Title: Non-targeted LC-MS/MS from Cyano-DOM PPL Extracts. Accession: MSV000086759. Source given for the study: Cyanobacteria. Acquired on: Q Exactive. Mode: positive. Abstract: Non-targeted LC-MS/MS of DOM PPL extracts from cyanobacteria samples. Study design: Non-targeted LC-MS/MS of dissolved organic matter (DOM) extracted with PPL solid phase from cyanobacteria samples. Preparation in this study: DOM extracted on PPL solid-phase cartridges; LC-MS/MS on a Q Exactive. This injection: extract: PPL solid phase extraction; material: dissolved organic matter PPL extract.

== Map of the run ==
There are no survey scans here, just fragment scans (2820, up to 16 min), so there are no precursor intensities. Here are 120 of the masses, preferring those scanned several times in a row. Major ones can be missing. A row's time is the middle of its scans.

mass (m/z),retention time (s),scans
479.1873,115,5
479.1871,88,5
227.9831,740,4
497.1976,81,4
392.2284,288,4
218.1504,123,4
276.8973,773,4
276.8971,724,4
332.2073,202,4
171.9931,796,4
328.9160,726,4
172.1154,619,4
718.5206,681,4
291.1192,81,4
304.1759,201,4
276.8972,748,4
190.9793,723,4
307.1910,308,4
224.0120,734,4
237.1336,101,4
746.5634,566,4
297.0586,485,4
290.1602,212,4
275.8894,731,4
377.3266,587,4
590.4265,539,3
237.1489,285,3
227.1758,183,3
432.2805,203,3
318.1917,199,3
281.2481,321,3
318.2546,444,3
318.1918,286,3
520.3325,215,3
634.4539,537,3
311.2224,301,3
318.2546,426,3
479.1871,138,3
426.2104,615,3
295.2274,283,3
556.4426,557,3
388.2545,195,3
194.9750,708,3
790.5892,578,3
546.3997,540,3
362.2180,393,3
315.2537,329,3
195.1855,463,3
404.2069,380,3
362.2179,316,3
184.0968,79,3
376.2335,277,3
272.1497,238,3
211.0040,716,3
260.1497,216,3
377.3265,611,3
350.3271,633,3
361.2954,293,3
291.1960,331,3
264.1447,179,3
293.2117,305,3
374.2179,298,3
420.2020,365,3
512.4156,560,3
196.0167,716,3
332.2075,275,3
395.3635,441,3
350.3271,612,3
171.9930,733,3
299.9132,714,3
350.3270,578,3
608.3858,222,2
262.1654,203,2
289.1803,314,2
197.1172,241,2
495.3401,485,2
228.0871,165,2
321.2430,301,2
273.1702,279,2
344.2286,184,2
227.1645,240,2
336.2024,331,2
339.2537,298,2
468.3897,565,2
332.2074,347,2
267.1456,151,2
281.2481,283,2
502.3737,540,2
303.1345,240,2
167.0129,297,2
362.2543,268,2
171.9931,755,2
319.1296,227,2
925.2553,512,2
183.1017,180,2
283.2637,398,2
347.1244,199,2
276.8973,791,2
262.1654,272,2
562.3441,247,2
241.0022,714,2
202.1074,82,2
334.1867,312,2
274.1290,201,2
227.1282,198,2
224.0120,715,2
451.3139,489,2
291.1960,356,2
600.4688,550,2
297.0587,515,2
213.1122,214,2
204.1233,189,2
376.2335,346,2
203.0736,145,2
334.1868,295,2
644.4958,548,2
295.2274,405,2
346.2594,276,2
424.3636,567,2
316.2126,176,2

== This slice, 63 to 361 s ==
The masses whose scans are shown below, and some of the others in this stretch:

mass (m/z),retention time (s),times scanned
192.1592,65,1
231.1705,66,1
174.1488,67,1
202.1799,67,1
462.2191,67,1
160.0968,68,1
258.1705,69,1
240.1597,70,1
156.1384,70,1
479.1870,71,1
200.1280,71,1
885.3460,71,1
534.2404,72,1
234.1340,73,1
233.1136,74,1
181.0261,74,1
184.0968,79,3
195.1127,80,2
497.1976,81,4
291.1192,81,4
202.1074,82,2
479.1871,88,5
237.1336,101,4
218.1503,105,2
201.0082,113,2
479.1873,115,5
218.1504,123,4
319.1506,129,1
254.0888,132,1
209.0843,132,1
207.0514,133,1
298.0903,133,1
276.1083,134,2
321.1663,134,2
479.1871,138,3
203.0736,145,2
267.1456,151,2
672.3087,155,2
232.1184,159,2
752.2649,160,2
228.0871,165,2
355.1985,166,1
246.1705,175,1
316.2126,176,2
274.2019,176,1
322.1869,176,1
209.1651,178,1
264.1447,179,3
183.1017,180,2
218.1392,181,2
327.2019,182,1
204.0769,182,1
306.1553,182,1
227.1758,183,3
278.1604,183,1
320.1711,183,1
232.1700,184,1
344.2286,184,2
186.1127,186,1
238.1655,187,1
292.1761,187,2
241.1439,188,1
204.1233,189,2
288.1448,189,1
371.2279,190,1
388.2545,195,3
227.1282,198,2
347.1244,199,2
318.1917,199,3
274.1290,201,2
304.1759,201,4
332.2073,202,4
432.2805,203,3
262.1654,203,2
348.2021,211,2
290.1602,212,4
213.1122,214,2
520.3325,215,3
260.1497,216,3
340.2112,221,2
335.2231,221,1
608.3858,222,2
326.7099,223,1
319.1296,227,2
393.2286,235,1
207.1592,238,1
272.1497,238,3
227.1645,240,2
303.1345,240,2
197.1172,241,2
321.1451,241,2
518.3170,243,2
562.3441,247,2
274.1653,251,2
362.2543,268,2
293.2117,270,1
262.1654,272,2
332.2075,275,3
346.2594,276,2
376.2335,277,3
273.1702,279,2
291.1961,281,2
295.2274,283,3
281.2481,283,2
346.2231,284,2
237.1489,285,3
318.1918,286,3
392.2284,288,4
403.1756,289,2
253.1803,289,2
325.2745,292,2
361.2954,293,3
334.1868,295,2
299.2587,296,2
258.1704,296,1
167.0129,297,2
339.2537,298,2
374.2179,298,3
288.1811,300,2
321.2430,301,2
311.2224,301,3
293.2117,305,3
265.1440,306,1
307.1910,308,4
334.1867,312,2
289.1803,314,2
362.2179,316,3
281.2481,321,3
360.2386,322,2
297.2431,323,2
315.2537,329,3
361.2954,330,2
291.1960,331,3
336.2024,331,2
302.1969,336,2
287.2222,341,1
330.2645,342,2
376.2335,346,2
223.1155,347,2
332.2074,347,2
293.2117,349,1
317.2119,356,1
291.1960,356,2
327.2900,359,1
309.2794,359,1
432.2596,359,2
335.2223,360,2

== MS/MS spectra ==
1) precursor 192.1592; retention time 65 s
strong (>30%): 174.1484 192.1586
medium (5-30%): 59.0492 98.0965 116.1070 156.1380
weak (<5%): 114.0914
Level 2: Triisopropanolamine | C9H21NO3 | [M+H]+ | CC(O)CN(CC(C)O)CC(C)O.
Peaks:
- 59.0492 = C3H7O+ loss of C6H15NO2
- 98.0965 = C6H12N+
- 114.0914 = C6H12NO+
- 116.1070 = C6H14NO+ loss of C3H8O2
- 156.1380 = C9H18NO+ loss of 2 H2O
- 174.1484 = C9H20NO2+ loss of H2O
- 192.1586 = C9H22NO3+ (precursor)

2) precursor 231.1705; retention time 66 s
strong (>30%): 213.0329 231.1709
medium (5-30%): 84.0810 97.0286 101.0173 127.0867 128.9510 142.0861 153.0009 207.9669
Tentative composition C11H23N2O3+. This scan alone may not settle the call.

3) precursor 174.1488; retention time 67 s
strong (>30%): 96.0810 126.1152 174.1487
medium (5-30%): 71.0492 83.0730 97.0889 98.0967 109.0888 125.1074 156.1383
Comes out with scan 1, and the two masses fit one molecule, C9H21NO3, as [M+H]+ there and [M+H-H2O]+ here. That would make the ion C9H20NO2+.
Peaks:
- 71.0492 = C4H7O+ loss of C5H13NO
- 96.0810 = C6H10N+
- 98.0967 = C6H12N+ loss of C3H8O2
- 156.1383 = C9H18NO+ loss of H2O
- 174.1487 = C9H20NO2+ (precursor)
Chance of each structure:
- Triisopropanolamine, CC(O)CN(CC(C)O)CC(C)O as [M+H-H2O]+: 19%
- 1-(2,6-dimethylmorpholin-4-yl)propan-2-ol, CC(O)CN1CC(C)OC(C)C1 as [M+H]+: 6%
- not listed: 75%

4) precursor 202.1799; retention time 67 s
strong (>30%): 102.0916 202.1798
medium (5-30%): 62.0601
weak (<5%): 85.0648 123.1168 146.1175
Likely 4-Hydroxy-1-(2-hydroxyethyl)-2,2,6,6-tetramethylpiperidine, CC1(C)CC(O)CC(C)(C)N1CCO (C11H23NO2, [M+H]+). Confidence 0.78. Likely class: Piperidines.
Peaks:
- 62.0601 = C2H8NO+ loss of C9H16O
- 85.0648 = C5H9O+ loss of C6H15NO
- 102.0916 = C5H12NO+ loss of C6H12O
- 123.1168 = C9H15+
- 146.1175 = C7H16NO2+ loss of C4H8
- 202.1798 = C11H24NO2+ (precursor)
Chance of each structure for C11H23NO2 [M+H]+:
- 4-Hydroxy-1-(2-hydroxyethyl)-2,2,6,6-tetramethylpiperidine, CC1(C)CC(O)CC(C)(C)N1CCO: 78%
- 1-(2-hydroxyethyl)-2,2,5,6-tetramethylpiperidin-4-ol, CC1C(O)CC(C)(C)N(CCO)C1C: 4%
- 1-(2-hydroxyethyl)-2,2,5,5-tetramethylpiperidin-4-ol, CC1(C)CN(CCO)C(C)(C)CC1O: 4%
- not listed: 14%

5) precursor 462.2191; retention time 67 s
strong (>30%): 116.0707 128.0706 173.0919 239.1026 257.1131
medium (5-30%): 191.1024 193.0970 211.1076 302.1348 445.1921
Tentative composition C18H32N5O9+. Confidence 0.56.
Peaks:
- 116.0707 = C5H10NO2+
- 128.0706 = C6H10NO2+
- 173.0919 = C7H13N2O3+
- 191.1024 = C7H15N2O4+
- 193.0970 = C10H13N2O2+
- 211.1076 = C10H15N2O3+
- 239.1026 = C11H15N2O4+
- 257.1131 = C11H17N2O5+
- 302.1348 = C12H20N3O6+ loss of C6H12N2O3
- 445.1921 = C18H29N4O9+ loss of NH3
Chance of each structure for C18H31N5O9 [M+H]+:
- CC(O)C(=O)NC(C)C(=O)NC(CCC(=O)NC(CCCC(N)C(=O)O)C(=O)O)C(N)=O (in silico): 11%
- not listed: 89%

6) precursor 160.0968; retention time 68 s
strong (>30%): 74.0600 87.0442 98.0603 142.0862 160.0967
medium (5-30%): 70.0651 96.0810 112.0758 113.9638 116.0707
Likely CC(NCCCC(=O)O)C(O)O or a close isomer (C7H15NO4, [M+H-H2O]+). Confidence 0.78.
Peaks:
- 70.0651 = C4H8N+ loss of C3H6O3
- 74.0600 = C3H8NO+ loss of C4H6O2
- 87.0442 = C4H7O2+ loss of C3H7NO
- 96.0810 = C6H10N+ loss of CH2O2 + H2O
- 98.0603 = C5H8NO+ loss of C2H6O2
- 112.0758 = C6H10NO+ loss of CH4O2
- 116.0707 = C5H10NO2+ loss of C2H4O
- 142.0862 = C7H12NO2+ loss of H2O
- 160.0967 = C7H14NO3+ (precursor)
Chance of each structure for C7H15NO4 [M+H-H2O]+:
- CC(NCCCC(=O)O)C(O)O: 32%
- not listed: 68%

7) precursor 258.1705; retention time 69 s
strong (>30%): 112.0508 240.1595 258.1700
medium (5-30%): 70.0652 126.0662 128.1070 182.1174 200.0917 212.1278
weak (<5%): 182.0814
C13H24NO4+; most likely C13H23NO4 as [M+H]+. No structure assigned. Confidence 0.86.
Peaks:
- 70.0652 = C4H8N+ loss of C9H16O4
- 128.1070 = C7H14NO+ loss of C6H10O3
- 182.1174 = C10H16NO2+ loss of C3H8O2
- 200.0917 = C9H14NO4+ loss of C4H10
- 212.1278 = C11H18NO3+ loss of C2H6O
- 240.1595 = C13H22NO3+ loss of H2O
- 258.1700 = C13H24NO4+ (precursor)

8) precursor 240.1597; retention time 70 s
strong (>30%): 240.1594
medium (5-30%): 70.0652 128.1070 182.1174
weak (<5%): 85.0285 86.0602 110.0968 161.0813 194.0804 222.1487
Elutes with scan 7, and the two masses fit one molecule, C13H23NO4, as [M+H]+ there and [M+H-H2O]+ here. So this ion is probably C13H22NO3+.
Peaks:
- 70.0652 = C4H8N+ loss of C9H14O3
- 85.0285 = C4H5O2+ loss of C9H17NO
- 86.0602 = C4H8NO+ loss of C9H14O2
- 110.0968 = C7H12N+ loss of C6H10O3
- 128.1070 = C7H14NO+ loss of C6H8O2
- 182.1174 = C10H16NO2+ loss of C3H6O
- 222.1487 = C13H20NO2+ loss of H2O
- 240.1594 = C13H22NO3+ (precursor)

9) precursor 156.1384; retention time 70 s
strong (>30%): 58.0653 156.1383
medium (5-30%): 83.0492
Likely Triacetonamine, CC1(C)CC(=O)CC(C)(C)N1 (C9H17NO, [M+H]+). Confidence 0.84.
Peaks:
- 58.0653 = C3H8N+ loss of C6H10O
- 83.0492 = C5H7O+ loss of C4H11N
- 156.1383 = C9H18NO+ (precursor)
Chance of each structure for C9H17NO [M+H]+:
- Triacetonamine, CC1(C)CC(=O)CC(C)(C)N1: 84%
- not listed: 16%

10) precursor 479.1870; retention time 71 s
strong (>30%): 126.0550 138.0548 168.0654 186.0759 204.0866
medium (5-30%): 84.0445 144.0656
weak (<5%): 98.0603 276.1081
Likely (NAG)(NAM)-None, CC(=O)NC1C(OC2C(CO)OC(O)C(NC(C)=O)C2OC(C)C(=O)O)OC(CO)C(O)C1O or a close isomer (C19H32N2O13, [M+H-H2O]+). Confidence 0.82.
Peaks:
- 84.0445 = C4H6NO+
- 98.0603 = C5H8NO+
- 126.0550 = C6H8NO2+
- 138.0548 = C7H8NO2+
- 144.0656 = C6H10NO3+
- 168.0654 = C8H10NO3+
- 186.0759 = C8H12NO4+
- 204.0866 = C8H14NO5+
- 276.1081 = C11H18NO7+
Chance of each structure:
- (NAG)(NAM)-None, CC(=O)NC1C(OC2C(CO)OC(O)C(NC(C)=O)C2OC(C)C(=O)O)OC(CO)C(O)C1O as [M+H-H2O]+: 48%
- (NAG)(anNAM)-None, CC(=O)NC1C(OC2C3COC(O3)C(NC(C)=O)C2OC(C)C(=O)O)OC(CO)C(O)C1O as [M+H]+: 7%
- beta-MurNAc-(1->4)-GlcpNAc, CC(=O)NC1C(O)OC(CO)C(OC2OC(CO)C(O)C(OC(C)C(=O)O)C2NC(C)=O)C1O as [M+H-H2O]+: 7%
- CC(=O)NC1C(OC(=O)C(C)OC2C(O)C(CO)OC(O)C2NC(C)=O)OC(CO)C(O)C1O as [M+H-H2O]+: 3%
- not listed: 35%

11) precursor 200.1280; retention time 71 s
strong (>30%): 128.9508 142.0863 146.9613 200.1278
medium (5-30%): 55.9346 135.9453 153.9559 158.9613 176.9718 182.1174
Composition C10H18NO3+; not identified further. This scan alone may not settle the call.

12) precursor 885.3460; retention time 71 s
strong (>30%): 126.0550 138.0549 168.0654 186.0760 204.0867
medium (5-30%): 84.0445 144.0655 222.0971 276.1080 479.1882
Small ions: 144.0655 C6H10NO3+, 84.0445 C4H6NO+.

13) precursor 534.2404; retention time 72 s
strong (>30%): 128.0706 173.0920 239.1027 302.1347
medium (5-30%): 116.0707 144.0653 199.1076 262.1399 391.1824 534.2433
Small ions: 173.0920 C7H13N2O3+, 144.0653 C6H10NO3+, 116.0707 C5H10NO2+.

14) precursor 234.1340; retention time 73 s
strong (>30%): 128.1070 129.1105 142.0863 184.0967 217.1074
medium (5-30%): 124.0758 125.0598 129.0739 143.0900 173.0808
Composition C10H20NO5+; not identified further. Confidence 1.00.
Peaks:
- 124.0758 = C7H10NO+
- 125.0598 = C7H9O2+
- 128.1070 = C7H14NO+ loss of C3H6O4
- 142.0863 = C7H12NO2+ loss of C3H8O3
- 173.0808 = C8H13O4+ loss of C2H7NO
- 184.0967 = C9H14NO3+
- 217.1074 = C10H17O5+ loss of NH3

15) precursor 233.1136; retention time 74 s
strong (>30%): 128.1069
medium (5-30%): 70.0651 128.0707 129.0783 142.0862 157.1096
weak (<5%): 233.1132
Tentative composition C9H17N2O5+. Confidence 0.61.
Peaks:
- 70.0651 = C4H8N+ loss of C5H9NO5
- 128.0707 = C6H10NO2+ loss of C3H7NO3
- 128.1069 = C7H14NO+ loss of C2H3NO4
- 142.0862 = C7H12NO2+ loss of C2H5NO3
- 233.1132 = C9H17N2O5+ (precursor)
Chance of each structure for C9H16N2O5 [M+H]+:
- 4-nitrooxybutyl (2S)-pyrrolidine-2-carboxylate, O=C(OCCCCO[N+](=O)[O-])C1CCCN1: 10%
- not listed: 90%

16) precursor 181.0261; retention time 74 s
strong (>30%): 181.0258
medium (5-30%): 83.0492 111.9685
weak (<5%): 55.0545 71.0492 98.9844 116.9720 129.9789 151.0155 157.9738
Reads as inorganic or metal-containing ion. Confidence 0.80.

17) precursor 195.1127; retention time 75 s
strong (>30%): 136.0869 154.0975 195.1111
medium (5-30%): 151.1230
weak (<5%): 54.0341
Tentative composition C10H15N2O2+. This scan alone may not settle the call.

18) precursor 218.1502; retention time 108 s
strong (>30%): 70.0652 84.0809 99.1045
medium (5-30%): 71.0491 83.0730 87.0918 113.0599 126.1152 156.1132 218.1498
Tentative composition C9H20N3O3+. Confidence 0.55.
Peaks:
- 70.0652 = C4H8N+ loss of C5H12N2O3
- 71.0491 = C4H7O+ loss of C5H13N3O2
- 84.0809 = C5H10N+ loss of C4H10N2O3
- 87.0918 = C4H11N2+ loss of C5H9NO3
- 113.0599 = C6H9O2+ loss of C3H11N3O
- 156.1132 = C7H14N3O+ loss of C2H6O2
- 218.1498 = C9H20N3O3+ (precursor)

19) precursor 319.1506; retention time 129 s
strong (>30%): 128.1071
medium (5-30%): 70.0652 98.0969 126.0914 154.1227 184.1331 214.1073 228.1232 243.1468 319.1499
Tentative composition C13H23N2O7+. Confidence 0.51.
Peaks:
- 70.0652 = C4H8N+
- 98.0969 = C6H12N+
- 126.0914 = C7H12NO+ loss of C6H11NO6
- 128.1071 = C7H14NO+ loss of C6H9NO6
- 154.1227 = C9H16NO+ loss of C4H7NO6
- 184.1331 = C10H18NO2+ loss of C3H5NO5
- 214.1073 = C10H16NO4+ loss of C3H7NO3
- 228.1232 = C11H18NO4+ loss of C2H5NO3
- 319.1499 = C13H23N2O7+ (precursor)

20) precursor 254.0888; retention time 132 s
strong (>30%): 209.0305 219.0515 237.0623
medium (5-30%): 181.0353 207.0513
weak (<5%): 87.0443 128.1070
Composition C9H12N5O4+; not identified further. Another ion of the same compound would help confirm this. Confidence 0.97.
Peaks:
- 87.0443 = C4H7O2+ loss of C5H5N5O2
- 181.0353 = C6H5N4O3+ loss of C3H7NO
- 207.0513 = C8H7N4O3+ loss of CH5NO
- 209.0305 = C7H5N4O4+ loss of C2H7N
- 219.0515 = C9H7N4O3+ loss of H2O + NH3
- 237.0623 = C9H9N4O4+ loss of NH3

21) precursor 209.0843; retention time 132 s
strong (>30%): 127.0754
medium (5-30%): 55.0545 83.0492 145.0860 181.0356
Ranked ion formulas (unconfirmed): C8H17O4S+ 0.76. The first would be C8H16O4S as [M+H]+. Assuming C8H17O4S+: assigned product ions: 145.0860 C7H13O3+, 127.0754 C7H11O2+, 83.0492 C5H7O+, 55.0545 C4H7+.

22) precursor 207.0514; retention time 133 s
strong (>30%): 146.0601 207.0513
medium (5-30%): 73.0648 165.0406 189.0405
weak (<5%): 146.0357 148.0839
Tentative composition C8H7N4O3+. Possibly formed in the source.

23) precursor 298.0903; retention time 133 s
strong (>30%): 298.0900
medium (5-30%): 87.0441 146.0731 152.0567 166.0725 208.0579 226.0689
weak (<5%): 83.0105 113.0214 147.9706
C11H17NNaO7+; most likely C11H17NO7 as [M+Na]+. No structure assigned. Confidence 0.80.
Peaks:
- 83.0105 = C2H4NaO2+
- 87.0441 = C4H7O2+
- 113.0214 = C3H6NaO3+ loss of C8H11NO4
- 146.0731 = C10H10O+•
- 208.0579 = C8H11NNaO4+ loss of C3H6O3
- 226.0689 = C8H13NNaO5+ loss of C3H4O2
- 298.0900 = C11H17NNaO7+ (precursor)
Chance of each structure for C11H17NO7 [M+Na]+:
- CC(O)=NC1C2OCC(O2)C(O)C1OC(C)C(=O)O: 12%
- CC(=O)NC1C2COC(O2)C(O)C1OC(C)C(=O)O: 10%
- C=CC(=O)OC(C(C=O)NC(C)=O)C(O)C(O)CO: 5%
- not listed: 73%

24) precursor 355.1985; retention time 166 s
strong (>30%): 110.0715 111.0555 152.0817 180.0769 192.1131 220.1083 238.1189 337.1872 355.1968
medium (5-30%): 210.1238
C16H27N4O5+; most likely C16H26N4O5 as [M+H]+. No structure assigned. Confidence 1.00.
Peaks:
- 110.0715 = C5H8N3+
- 111.0555 = C5H7N2O+
- 152.0817 = C7H10N3O+
- 180.0769 = C8H10N3O2+ loss of C8H17NO3
- 192.1131 = C10H14N3O+ loss of C6H13NO4
- 210.1238 = C10H16N3O2+ loss of C6H11NO3
- 220.1083 = C11H14N3O2+ loss of C5H13NO3
- 238.1189 = C11H16N3O3+ loss of C5H11NO2
- 337.1872 = C16H25N4O4+ loss of H2O
- 355.1968 = C16H27N4O5+ (precursor)
Chance of each structure for C16H26N4O5 [M+H]+:
- CCC(O)CC(=O)NC(Cc1cnc[nH]1)C(=O)NC(C(=O)O)C(C)C (in silico): 16%
- not listed: 84%

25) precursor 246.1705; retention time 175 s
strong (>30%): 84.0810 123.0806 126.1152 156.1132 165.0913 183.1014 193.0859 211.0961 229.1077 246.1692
Composition C12H24NO4+; not identified further. Confidence 0.97.
Peaks:
- 123.0806 = C8H11O+
- 165.0913 = C10H13O2+
- 183.1014 = C10H15O3+
- 246.1692 = C12H24NO4+ (precursor)

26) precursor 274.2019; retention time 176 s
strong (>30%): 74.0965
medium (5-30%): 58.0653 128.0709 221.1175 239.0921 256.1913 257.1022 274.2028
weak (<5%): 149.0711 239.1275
Composition C14H28NO4+; not identified further. Confidence 0.98.
Peaks:
- 58.0653 = C3H8N+
- 74.0965 = C4H12N+
- 128.0709 = C6H10NO2+ loss of C8H18O2
- 256.1913 = C14H26NO3+ loss of H2O
- 274.2028 = C14H28NO4+ (precursor)

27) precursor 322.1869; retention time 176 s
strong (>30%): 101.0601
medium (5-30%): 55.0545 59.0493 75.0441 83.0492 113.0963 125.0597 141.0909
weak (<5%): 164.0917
C14H28NO7+; most likely C14H24O7 as [M+NH4]+. No structure assigned. Confidence 0.97.
Peaks:
- 55.0545 = C4H7+
- 59.0493 = C3H7O+
- 75.0441 = C3H7O2+
- 83.0492 = C5H7O+
- 101.0601 = C5H9O2+
- 113.0963 = C7H13O+
- 125.0597 = C7H9O2+
- 141.0909 = C8H13O2+ loss of C6H15NO5
- 164.0917 = C6H14NO4+ loss of C8H14O3

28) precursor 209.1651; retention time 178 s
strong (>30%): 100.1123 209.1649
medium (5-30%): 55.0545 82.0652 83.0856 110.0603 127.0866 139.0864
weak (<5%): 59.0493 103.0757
Composition C12H21N2O+; not identified further. Confidence 1.00.
Peaks:
- 55.0545 = C4H7+ loss of C8H14N2O
- 59.0493 = C3H7O+ loss of C9H14N2
- 82.0652 = C5H8N+ loss of C7H13NO
- 83.0856 = C6H11+ loss of C6H10N2O
- 100.1123 = C6H14N+ loss of C6H7NO
- 110.0603 = C6H8NO+ loss of C6H13N
- 127.0866 = C6H11N2O+ loss of C6H10
- 139.0864 = C7H11N2O+ loss of C5H10
- 209.1649 = C12H21N2O+ (precursor)

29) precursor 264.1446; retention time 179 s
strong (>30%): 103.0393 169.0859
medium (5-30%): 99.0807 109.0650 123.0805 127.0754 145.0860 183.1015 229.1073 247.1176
Composition C11H22NO6+; not identified further. Confidence 0.99.
Peaks:
- 99.0807 = C6H11O+ loss of C5H11NO5
- 103.0393 = C4H7O3+ loss of C7H15NO3
- 109.0650 = C7H9O+
- 123.0805 = C8H11O+
- 127.0754 = C7H11O2+ loss of C4H11NO4
- 145.0860 = C7H13O3+ loss of C4H9NO3
- 169.0859 = C9H13O3+
- 183.1015 = C10H15O3+
- 229.1073 = C11H17O5+ loss of H2O + NH3
- 247.1176 = C11H19O6+ loss of NH3

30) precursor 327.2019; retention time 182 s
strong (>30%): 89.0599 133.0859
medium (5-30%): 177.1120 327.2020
Composition C14H31O8+; not identified further. Confidence 1.00.
Peaks:
- 89.0599 = C4H9O2+
- 133.0859 = C6H13O3+ loss of C8H18O5
- 177.1120 = C8H17O4+ loss of C6H14O4
- 327.2020 = C14H31O8+ (precursor)

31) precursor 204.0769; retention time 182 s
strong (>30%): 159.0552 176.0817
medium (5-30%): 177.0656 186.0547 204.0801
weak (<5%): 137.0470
C10H10N3O2+; most likely C10H9N3O2 as [M+H]+. No structure assigned. Confidence 0.74.
Peaks:
- 159.0552 = C9H7N2O+ loss of CH3NO
- 176.0817 = C9H10N3O+ loss of CO
- 177.0656 = C9H9N2O2+ loss of HCN

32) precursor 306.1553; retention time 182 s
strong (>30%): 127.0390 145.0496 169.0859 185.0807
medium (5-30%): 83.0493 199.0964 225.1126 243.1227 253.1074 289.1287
C13H24NO7+; most likely C13H20O7 as [M+NH4]+. No structure assigned. Confidence 0.94.
Peaks:
- 83.0493 = C5H7O+
- 127.0390 = C6H7O3+ loss of C7H17NO4
- 145.0496 = C6H9O4+ loss of C7H15NO3
- 169.0859 = C9H13O3+ loss of C4H11NO4
- 185.0807 = C9H13O4+ loss of C4H11NO3
- 199.0964 = C10H15O4+ loss of C3H9NO3
- 225.1126 = C12H17O4+
- 243.1227 = C12H19O5+ loss of CH5NO2
- 253.1074 = C13H17O5+ loss of 2 H2O + NH3
- 289.1287 = C13H21O7+ loss of NH3

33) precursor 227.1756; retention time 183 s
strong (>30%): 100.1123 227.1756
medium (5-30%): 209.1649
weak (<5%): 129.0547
Composition C12H23N2O2+; not identified further. Confidence 1.00.
Peaks:
- 100.1123 = C6H14N+ loss of C6H9NO2
- 209.1649 = C12H21N2O+ loss of H2O
- 227.1756 = C12H23N2O2+ (precursor)

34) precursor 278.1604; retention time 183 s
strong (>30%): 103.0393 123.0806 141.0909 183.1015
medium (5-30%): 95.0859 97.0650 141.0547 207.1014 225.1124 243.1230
C12H24NO6+; most likely C12H20O6 as [M+NH4]+. No structure assigned. Confidence 0.85.
Peaks:
- 95.0859 = C7H11+ loss of C5H13NO6
- 97.0650 = C6H9O+ loss of C6H15NO5
- 103.0393 = C4H7O3+ loss of C8H17NO3
- 123.0806 = C8H11O+
- 141.0547 = C7H9O3+
- 141.0909 = C8H13O2+ loss of C4H11NO4
- 183.1015 = C10H15O3+
- 207.1014 = C12H15O3+
- 225.1124 = C12H17O4+ loss of 2 H2O + NH3
- 243.1230 = C12H19O5+ loss of H2O + NH3

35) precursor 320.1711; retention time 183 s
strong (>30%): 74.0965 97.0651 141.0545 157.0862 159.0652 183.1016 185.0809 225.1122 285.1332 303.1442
Composition C14H26NO7+; not identified further. Confidence 0.92.
Peaks:
- 97.0651 = C6H9O+
- 141.0545 = C7H9O3+ loss of C7H17NO4
- 157.0862 = C8H13O3+ loss of C6H13NO4
- 159.0652 = C7H11O4+ loss of C7H15NO3
- 183.1016 = C10H15O3+ loss of C4H11NO4
- 185.0809 = C9H13O4+ loss of C5H13NO3
- 225.1122 = C12H17O4+
- 285.1332 = C14H21O6+ loss of H2O + NH3
- 303.1442 = C14H23O7+ loss of NH3

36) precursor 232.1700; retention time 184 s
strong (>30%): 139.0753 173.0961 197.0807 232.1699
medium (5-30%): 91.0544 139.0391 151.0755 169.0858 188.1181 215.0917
Composition C15H22NO+; not identified further. Confidence 1.00.
Peaks:
- 91.0544 = C7H7+ loss of C8H15NO
- 173.0961 = C12H13O+ loss of C3H9N
- 232.1699 = C15H22NO+ (precursor)

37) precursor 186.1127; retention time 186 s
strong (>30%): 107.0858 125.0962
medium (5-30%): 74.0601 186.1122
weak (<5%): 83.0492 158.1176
Composition C9H16NO3+; not identified further. Confidence 1.00.
Peaks:
- 74.0601 = C3H8NO+ loss of C6H8O2
- 83.0492 = C5H7O+ loss of C4H9NO2
- 107.0858 = C8H11+ loss of CH5NO3
- 125.0962 = C8H13O+ loss of CH3NO2
- 158.1176 = C8H16NO2+ loss of CO
- 186.1122 = C9H16NO3+ (precursor)

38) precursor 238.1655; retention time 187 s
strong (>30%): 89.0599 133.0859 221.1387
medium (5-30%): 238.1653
Composition C10H24NO5+; not identified further. Confidence 1.00.
Peaks:
- 89.0599 = C4H9O2+ loss of C6H15NO3
- 133.0859 = C6H13O3+ loss of C4H11NO2
- 221.1387 = C10H21O5+ loss of NH3
- 238.1653 = C10H24NO5+ (precursor)

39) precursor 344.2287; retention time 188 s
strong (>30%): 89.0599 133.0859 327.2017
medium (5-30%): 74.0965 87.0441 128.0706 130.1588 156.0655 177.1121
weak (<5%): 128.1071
Best structure, with high confidence: heptaethylene glycol, OCCOCCOCCOCCOCCOCCOCCO (C14H30O8, [M+NH4]+). Confidence 0.94.
Peaks:
- 87.0441 = C4H7O2+
- 89.0599 = C4H9O2+ from *CCOCCO
- 133.0859 = C6H13O3+ from *CCOCCOCCO
- 156.0655 = C7H10NO3+
- 177.1121 = C8H17O4+ from *CCOCCOCCOCCO
- 327.2017 = C14H31O8+ loss of NH3
Chance of each structure for C14H30O8 [M+NH4]+:
- heptaethylene glycol, OCCOCCOCCOCCOCCOCCOCCO: 94%
- not listed: 6%

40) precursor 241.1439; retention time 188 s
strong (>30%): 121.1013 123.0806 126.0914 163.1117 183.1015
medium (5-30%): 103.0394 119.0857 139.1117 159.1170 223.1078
C13H21O4+; most likely C13H20O4 as [M+H]+. No structure assigned. Confidence 0.93.
Peaks:
- 103.0394 = C4H7O3+ loss of C9H14O
- 119.0857 = C9H11+ loss of C4H10O4
- 121.1013 = C9H13+ loss of C4H8O4
- 123.0806 = C8H11O+ loss of C5H10O3
- 139.1117 = C9H15O+ loss of C4H6O3
- 159.1170 = C12H15+
- 163.1117 = C11H15O+ loss of C2H6O3
- 183.1015 = C10H15O3+ loss of C3H6O

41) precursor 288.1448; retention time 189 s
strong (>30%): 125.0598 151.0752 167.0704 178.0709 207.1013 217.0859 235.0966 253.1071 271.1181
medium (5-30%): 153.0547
Composition C13H22NO6+; not identified further. Confidence 1.00.
Peaks:
- 125.0598 = C7H9O2+ loss of C6H13NO4
- 151.0752 = C9H11O2+ loss of C4H11NO4
- 153.0547 = C8H9O3+ loss of C5H13NO3
- 167.0704 = C9H11O3+ loss of C4H11NO3
- 178.0709 = C6H12NO5+ loss of C7H10O
- 207.1013 = C12H15O3+
- 217.0859 = C13H13O3+
- 235.0966 = C13H15O4+ loss of 2 H2O + NH3
- 253.1071 = C13H17O5+ loss of H2O + NH3
- 271.1181 = C13H19O6+ loss of NH3

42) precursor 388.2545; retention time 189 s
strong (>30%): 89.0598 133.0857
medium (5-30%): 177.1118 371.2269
Best structure, with high confidence: Octaethylene glycol, OCCOCCOCCOCCOCCOCCOCCOCCO (C16H34O9, [M+NH4]+). Confidence 0.91. Likely class: Organooxygen compounds.
Peaks:
- 89.0598 = C4H9O2+ from *CCOCCO
- 133.0857 = C6H13O3+ from *CCOCCOCCO
- 177.1118 = C8H17O4+ from *CCOCCOCCOCCO
- 371.2269 = C16H35O9+ loss of NH3
Chance of each structure for C16H34O9 [M+NH4]+:
- Octaethylene glycol, OCCOCCOCCOCCOCCOCCOCCOCCO: 91%
- not listed: 9%

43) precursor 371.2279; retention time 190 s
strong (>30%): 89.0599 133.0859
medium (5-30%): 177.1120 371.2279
Elutes with scan 42, and together they fit one molecule, C16H34O9, as [M+NH4]+ there and [M+H]+ here. The ion is then C16H35O9+.
Peaks:
- 89.0599 = C4H9O2+
- 133.0859 = C6H13O3+
- 177.1120 = C8H17O4+ loss of C8H18O5
- 371.2279 = C16H35O9+ (precursor)

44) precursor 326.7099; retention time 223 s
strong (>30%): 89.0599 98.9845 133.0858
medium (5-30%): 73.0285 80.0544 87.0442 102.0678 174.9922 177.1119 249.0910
Small ions: 89.0599 C4H9O2+, 87.0442 C4H7O2+, 73.0285 C3H5O2+. Possible markers: 89.0599 (polyethylene glycol unit).

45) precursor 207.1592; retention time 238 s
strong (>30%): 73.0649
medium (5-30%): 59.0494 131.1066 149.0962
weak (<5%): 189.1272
C10H23O4+; most likely C10H22O4 as [M+H]+. No structure assigned. Confidence 0.95.
Peaks:
- 59.0494 = C3H7O+ loss of C7H16O3
- 73.0649 = C4H9O+ loss of C6H14O3
- 131.1066 = C7H15O2+ loss of C3H8O2
Chance of each structure for C10H22O4 [M+H]+:
- COCC(C)OCC(C)OCC(C)O: 44%
- 2-[2-(2-methoxypropoxy)propoxy]propan-1-ol, COC(C)COC(C)COC(C)CO: 4%
- not listed: 52%

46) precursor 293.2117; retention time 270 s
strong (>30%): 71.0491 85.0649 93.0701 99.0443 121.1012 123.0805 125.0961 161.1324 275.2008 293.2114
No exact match. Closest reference: 1-methyl-4-(6-methylhept-5-en-2-yl)-2,3-dioxabicyclo[2.2.2]oct-5-ene, CC(C)=CCCC(C)C12C=CC(C)(CC1)OO2 ([M+H]+ 237.1849), shifted by +56.0262 (+C3H4O). Likely C18H28O3, observed as [M+H]+. Treat the relationship as a lead only.
Peaks:
- 71.0491 = C4H7O+
- 85.0649 = C5H9O+
- 93.0701 = C7H9+
- 121.1012 = C9H13+ loss of C9H16O3
- 123.0805 = C8H11O+ loss of C10H18O2
- 125.0961 = C8H13O+ loss of C10H16O2
- 161.1324 = C12H17+ loss of C6H12O3
- 275.2008 = C18H27O2+ loss of H2O
- 293.2114 = C18H29O3+ (precursor)

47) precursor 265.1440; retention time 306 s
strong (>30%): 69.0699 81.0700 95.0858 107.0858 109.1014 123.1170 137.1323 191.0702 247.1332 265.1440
Composition C15H21O4+; not identified further. Confidence 1.00.
Peaks:
- 69.0699 = C5H9+ loss of C10H12O4
- 81.0700 = C6H9+ loss of C9H12O4
- 95.0858 = C7H11+ loss of C8H10O4
- 107.0858 = C8H11+ loss of C7H10O4
- 109.1014 = C8H13+ loss of C7H8O4
- 123.1170 = C9H15+ loss of C6H6O4
- 137.1323 = C10H17+ loss of C5H4O4
- 191.0702 = C11H11O3+ loss of C4H10O
- 247.1332 = C15H19O3+ loss of H2O
- 265.1440 = C15H21O4+ (precursor)

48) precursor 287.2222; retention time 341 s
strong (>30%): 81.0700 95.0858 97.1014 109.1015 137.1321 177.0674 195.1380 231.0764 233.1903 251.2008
C16H31O4+; most likely C16H30O4 as [M+H]+. No structure assigned. Confidence 0.95.
Peaks:
- 81.0700 = C6H9+
- 95.0858 = C7H11+ loss of C9H20O4
- 97.1014 = C7H13+ loss of C9H18O4
- 109.1015 = C8H13+ loss of C8H18O4
- 137.1321 = C10H17+ loss of C6H14O4
- 233.1903 = C16H25O+ loss of 3 H2O
- 251.2008 = C16H27O2+ loss of 2 H2O

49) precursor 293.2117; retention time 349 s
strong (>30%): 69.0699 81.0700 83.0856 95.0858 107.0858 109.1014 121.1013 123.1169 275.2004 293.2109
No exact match. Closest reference: FA 18:2;O ([M+H-H2O]+ 279.2319), shifted by +13.9793 (+O -H2). Ion formula C18H29O3+. Likely change: CH2 oxidized to a carbonyl. The scaffold is a hypothesis.
Peaks:
- 69.0699 = C5H9+
- 81.0700 = C6H9+
- 83.0856 = C6H11+
- 95.0858 = C7H11+ loss of C11H18O3
- 107.0858 = C8H11+ loss of C10H18O3
- 109.1014 = C8H13+ loss of C10H16O3
- 121.1013 = C9H13+ loss of C9H16O3
- 123.1169 = C9H15+ loss of C9H14O3
- 275.2004 = C18H27O2+ loss of H2O
- 293.2109 = C18H29O3+ (precursor)

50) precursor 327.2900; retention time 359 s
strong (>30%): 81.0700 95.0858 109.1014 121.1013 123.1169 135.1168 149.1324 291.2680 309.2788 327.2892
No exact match. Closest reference: FA 18:1 ([M+H]+ 283.2632), shifted by +44.0262 (+C2H4O). Likely C20H38O3, observed as [M+H]+. The link is tentative.
Peaks:
- 81.0700 = C6H9+
- 95.0858 = C7H11+
- 109.1014 = C8H13+
- 121.1013 = C9H13+
- 123.1169 = C9H15+
- 135.1168 = C10H15+
- 149.1324 = C11H17+
- 291.2680 = C20H35O+ loss of 2 H2O
- 309.2788 = C20H37O2+ loss of H2O
- 327.2892 = C20H39O3+ (precursor)

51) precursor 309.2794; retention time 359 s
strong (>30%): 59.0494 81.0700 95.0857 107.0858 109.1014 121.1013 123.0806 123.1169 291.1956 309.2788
Elutes with scan 50, and together they fit one molecule, C20H38O3, as [M+H]+ there and [M+H-H2O]+ here. The ion is then C20H37O2+.
Peaks:
- 59.0494 = C3H7O+
- 81.0700 = C6H9+
- 95.0857 = C7H11+
- 107.0858 = C8H11+
- 109.1014 = C8H13+
- 121.1013 = C9H13+ loss of C11H24O2
- 123.0806 = C8H11O+ loss of C12H26O
- 123.1169 = C9H15+ loss of C11H22O2
- 309.2788 = C20H37O2+ (precursor)

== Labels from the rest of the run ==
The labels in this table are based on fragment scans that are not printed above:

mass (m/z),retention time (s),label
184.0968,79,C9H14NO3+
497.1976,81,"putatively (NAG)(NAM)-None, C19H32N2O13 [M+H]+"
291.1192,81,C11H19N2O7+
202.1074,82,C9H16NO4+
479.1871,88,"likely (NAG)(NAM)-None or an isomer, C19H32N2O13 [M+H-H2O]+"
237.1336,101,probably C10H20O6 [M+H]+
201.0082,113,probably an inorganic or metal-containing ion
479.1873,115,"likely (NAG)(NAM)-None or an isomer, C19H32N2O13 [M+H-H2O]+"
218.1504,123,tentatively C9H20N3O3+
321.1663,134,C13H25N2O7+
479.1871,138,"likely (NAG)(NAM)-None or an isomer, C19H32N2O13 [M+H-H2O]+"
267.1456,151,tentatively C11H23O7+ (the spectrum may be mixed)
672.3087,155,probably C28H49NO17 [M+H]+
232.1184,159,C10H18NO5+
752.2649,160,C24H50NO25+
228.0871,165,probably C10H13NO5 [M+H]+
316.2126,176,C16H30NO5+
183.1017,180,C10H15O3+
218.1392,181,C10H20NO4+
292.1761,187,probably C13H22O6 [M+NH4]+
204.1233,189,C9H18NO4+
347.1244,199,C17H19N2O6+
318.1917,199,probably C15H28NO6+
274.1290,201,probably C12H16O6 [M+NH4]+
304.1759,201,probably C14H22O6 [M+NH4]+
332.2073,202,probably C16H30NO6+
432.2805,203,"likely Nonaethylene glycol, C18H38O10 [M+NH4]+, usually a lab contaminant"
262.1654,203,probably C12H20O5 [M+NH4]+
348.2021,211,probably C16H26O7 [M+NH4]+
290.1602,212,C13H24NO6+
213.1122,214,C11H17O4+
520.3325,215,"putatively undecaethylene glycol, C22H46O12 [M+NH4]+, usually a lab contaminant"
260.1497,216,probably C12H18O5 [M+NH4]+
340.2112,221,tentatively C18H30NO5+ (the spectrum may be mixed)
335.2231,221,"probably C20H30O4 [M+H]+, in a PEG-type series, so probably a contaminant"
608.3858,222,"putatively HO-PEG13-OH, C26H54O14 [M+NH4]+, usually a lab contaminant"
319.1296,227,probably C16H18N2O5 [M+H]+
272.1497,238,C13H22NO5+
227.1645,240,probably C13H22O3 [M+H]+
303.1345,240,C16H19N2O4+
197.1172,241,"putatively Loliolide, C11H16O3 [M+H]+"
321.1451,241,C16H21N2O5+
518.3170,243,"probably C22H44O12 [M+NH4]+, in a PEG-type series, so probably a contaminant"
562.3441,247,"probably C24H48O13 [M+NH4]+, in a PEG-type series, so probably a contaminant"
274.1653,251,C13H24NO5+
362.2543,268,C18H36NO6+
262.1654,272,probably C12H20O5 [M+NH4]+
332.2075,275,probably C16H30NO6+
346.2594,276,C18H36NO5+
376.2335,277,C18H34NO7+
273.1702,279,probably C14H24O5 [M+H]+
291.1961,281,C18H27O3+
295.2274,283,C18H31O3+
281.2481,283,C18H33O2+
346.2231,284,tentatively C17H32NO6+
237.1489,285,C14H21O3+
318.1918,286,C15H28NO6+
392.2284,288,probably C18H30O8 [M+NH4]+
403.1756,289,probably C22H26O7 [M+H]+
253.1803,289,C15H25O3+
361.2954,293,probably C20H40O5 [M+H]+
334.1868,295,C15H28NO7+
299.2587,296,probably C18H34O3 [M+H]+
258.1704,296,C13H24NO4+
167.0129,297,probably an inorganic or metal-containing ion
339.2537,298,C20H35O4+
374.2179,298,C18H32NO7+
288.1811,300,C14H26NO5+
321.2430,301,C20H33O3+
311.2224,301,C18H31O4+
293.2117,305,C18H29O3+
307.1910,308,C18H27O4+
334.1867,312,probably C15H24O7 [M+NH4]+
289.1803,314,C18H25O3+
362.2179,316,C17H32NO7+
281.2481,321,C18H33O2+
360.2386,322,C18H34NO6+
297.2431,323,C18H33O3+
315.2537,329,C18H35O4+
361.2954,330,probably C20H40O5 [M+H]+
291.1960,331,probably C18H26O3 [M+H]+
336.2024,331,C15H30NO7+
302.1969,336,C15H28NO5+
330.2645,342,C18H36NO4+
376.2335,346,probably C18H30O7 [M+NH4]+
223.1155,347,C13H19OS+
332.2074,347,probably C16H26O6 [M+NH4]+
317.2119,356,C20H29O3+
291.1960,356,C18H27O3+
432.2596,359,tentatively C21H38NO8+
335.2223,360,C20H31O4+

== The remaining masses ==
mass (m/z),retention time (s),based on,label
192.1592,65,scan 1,"putatively Triisopropanolamine, C9H21NO3 [M+H]+, usually a lab contaminant"
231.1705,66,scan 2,tentatively C11H23N2O3+
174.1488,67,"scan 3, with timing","probably [M+H-H2O]+ of the molecule that gives 192.1592 (putatively Triisopropanolamine), usually a lab contaminant"
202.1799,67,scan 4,"likely 4-Hydroxy-1-(2-hydroxyethyl)-2,2,6,6-tetramethylpiperidine, C11H23NO2 [M+H]+, usually a lab contaminant"
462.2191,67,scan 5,tentatively C18H32N5O9+
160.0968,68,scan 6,"likely CC(NCCCC(=O)O)C(O)O or an isomer, C7H15NO4 [M+H-H2O]+"
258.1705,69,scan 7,probably C13H23NO4 [M+H]+
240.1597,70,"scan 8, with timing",probably [M+H-H2O]+ of the molecule that gives 258.1705 (C13H23NO4)
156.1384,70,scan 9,"likely Triacetonamine, C9H17NO [M+H]+, usually a lab contaminant"
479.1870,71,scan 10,"likely (NAG)(NAM)-None or an isomer, C19H32N2O13 [M+H-H2O]+"
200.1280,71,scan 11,probably C10H18NO3+
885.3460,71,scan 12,unlabelled
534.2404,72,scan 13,unlabelled
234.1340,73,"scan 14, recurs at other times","C10H20NO5+ (perhaps background, or a peak's tail)"
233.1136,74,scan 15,tentatively C9H17N2O5+
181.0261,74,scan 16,probably an inorganic or metal-containing ion
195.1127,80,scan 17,tentatively C10H15N2O2+
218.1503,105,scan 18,tentatively C9H20N3O3+
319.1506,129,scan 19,tentatively C13H23N2O7+
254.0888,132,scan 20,probably C9H12N5O4+
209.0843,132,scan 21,unlabelled
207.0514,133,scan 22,tentatively C8H7N4O3+
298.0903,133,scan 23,probably C11H17NO7 [M+Na]+
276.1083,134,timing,probably [M+H]+ of the molecule that gives 298.0903 (C11H17NO7)
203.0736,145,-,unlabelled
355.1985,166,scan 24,probably C16H26N4O5 [M+H]+
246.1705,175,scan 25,C12H24NO4+
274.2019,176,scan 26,C14H28NO4+
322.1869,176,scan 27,probably C14H24O7 [M+NH4]+
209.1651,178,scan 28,C12H21N2O+
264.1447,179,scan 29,C11H22NO6+
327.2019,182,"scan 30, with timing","probably [M+H]+ of the molecule that gives 344.2286 (heptaethylene glycol), usually a lab contaminant"
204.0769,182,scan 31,probably C10H9N3O2 [M+H]+
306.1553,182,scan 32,probably C13H20O7 [M+NH4]+
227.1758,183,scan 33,C12H23N2O2+
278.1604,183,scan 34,probably C12H20O6 [M+NH4]+
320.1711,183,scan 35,C14H26NO7+
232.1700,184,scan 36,C15H22NO+
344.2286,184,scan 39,"heptaethylene glycol, C14H30O8 [M+NH4]+, usually a lab contaminant"
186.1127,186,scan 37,C9H16NO3+
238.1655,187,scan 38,C10H24NO5+
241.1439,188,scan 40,probably C13H20O4 [M+H]+
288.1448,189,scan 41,C13H22NO6+
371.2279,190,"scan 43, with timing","probably [M+H]+ of the molecule that gives 388.2545 (Octaethylene glycol), usually a lab contaminant"
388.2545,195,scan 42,"Octaethylene glycol, C16H34O9 [M+NH4]+, usually a lab contaminant"
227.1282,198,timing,probably [M+H-H2O]+ of the molecule that gives 262.1654 (C12H20O5)
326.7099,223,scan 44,unlabelled
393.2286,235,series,"probably a PEG-type polymer or detergent, one of a series with steps of C2H4O"
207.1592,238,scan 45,probably C10H22O4 [M+H]+
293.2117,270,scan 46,probably C18H28O3 [M+H]+
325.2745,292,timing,probably [M+H-2H2O]+ of the molecule that gives 361.2954 (C20H40O5)
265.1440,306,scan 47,C15H21O4+
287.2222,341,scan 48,probably C16H30O4 [M+H]+
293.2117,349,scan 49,C18H29O3+
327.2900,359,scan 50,probably C20H38O3 [M+H]+
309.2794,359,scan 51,C20H37O2+

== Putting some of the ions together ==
- At 65 s, 2 masses probably come from one molecule, putatively Triisopropanolamine (C9H21NO3), usually a lab contaminant: 192.1592 [M+H]+ and 174.1488 [M+H-H2O]+.
- At 69 s, 2 masses probably come from one molecule, C13H23NO4: 258.1705 [M+H]+ and 240.1597 [M+H-H2O]+.
- At 133 s, 2 masses probably come from one molecule, C11H17NO7: 298.0903 [M+Na]+ and 276.1083 [M+H]+.
- At 184 s, 2 masses probably come from one molecule, heptaethylene glycol (C14H30O8), usually a lab contaminant: 344.2286 [M+NH4]+ and 327.2019 [M+H]+.
- At 195 s, 2 masses probably come from one molecule, Octaethylene glycol (C16H34O9), usually a lab contaminant: 388.2545 [M+NH4]+ and 371.2279 [M+H]+.
- At 203 s, 2 masses probably come from one molecule, C12H20O5: 262.1654 [M+NH4]+ and 227.1282 [M+H-H2O]+.
- At 293 s, 2 masses probably come from one molecule, C20H40O5: 361.2954 [M+H]+ and 325.2745 [M+H-2H2O]+.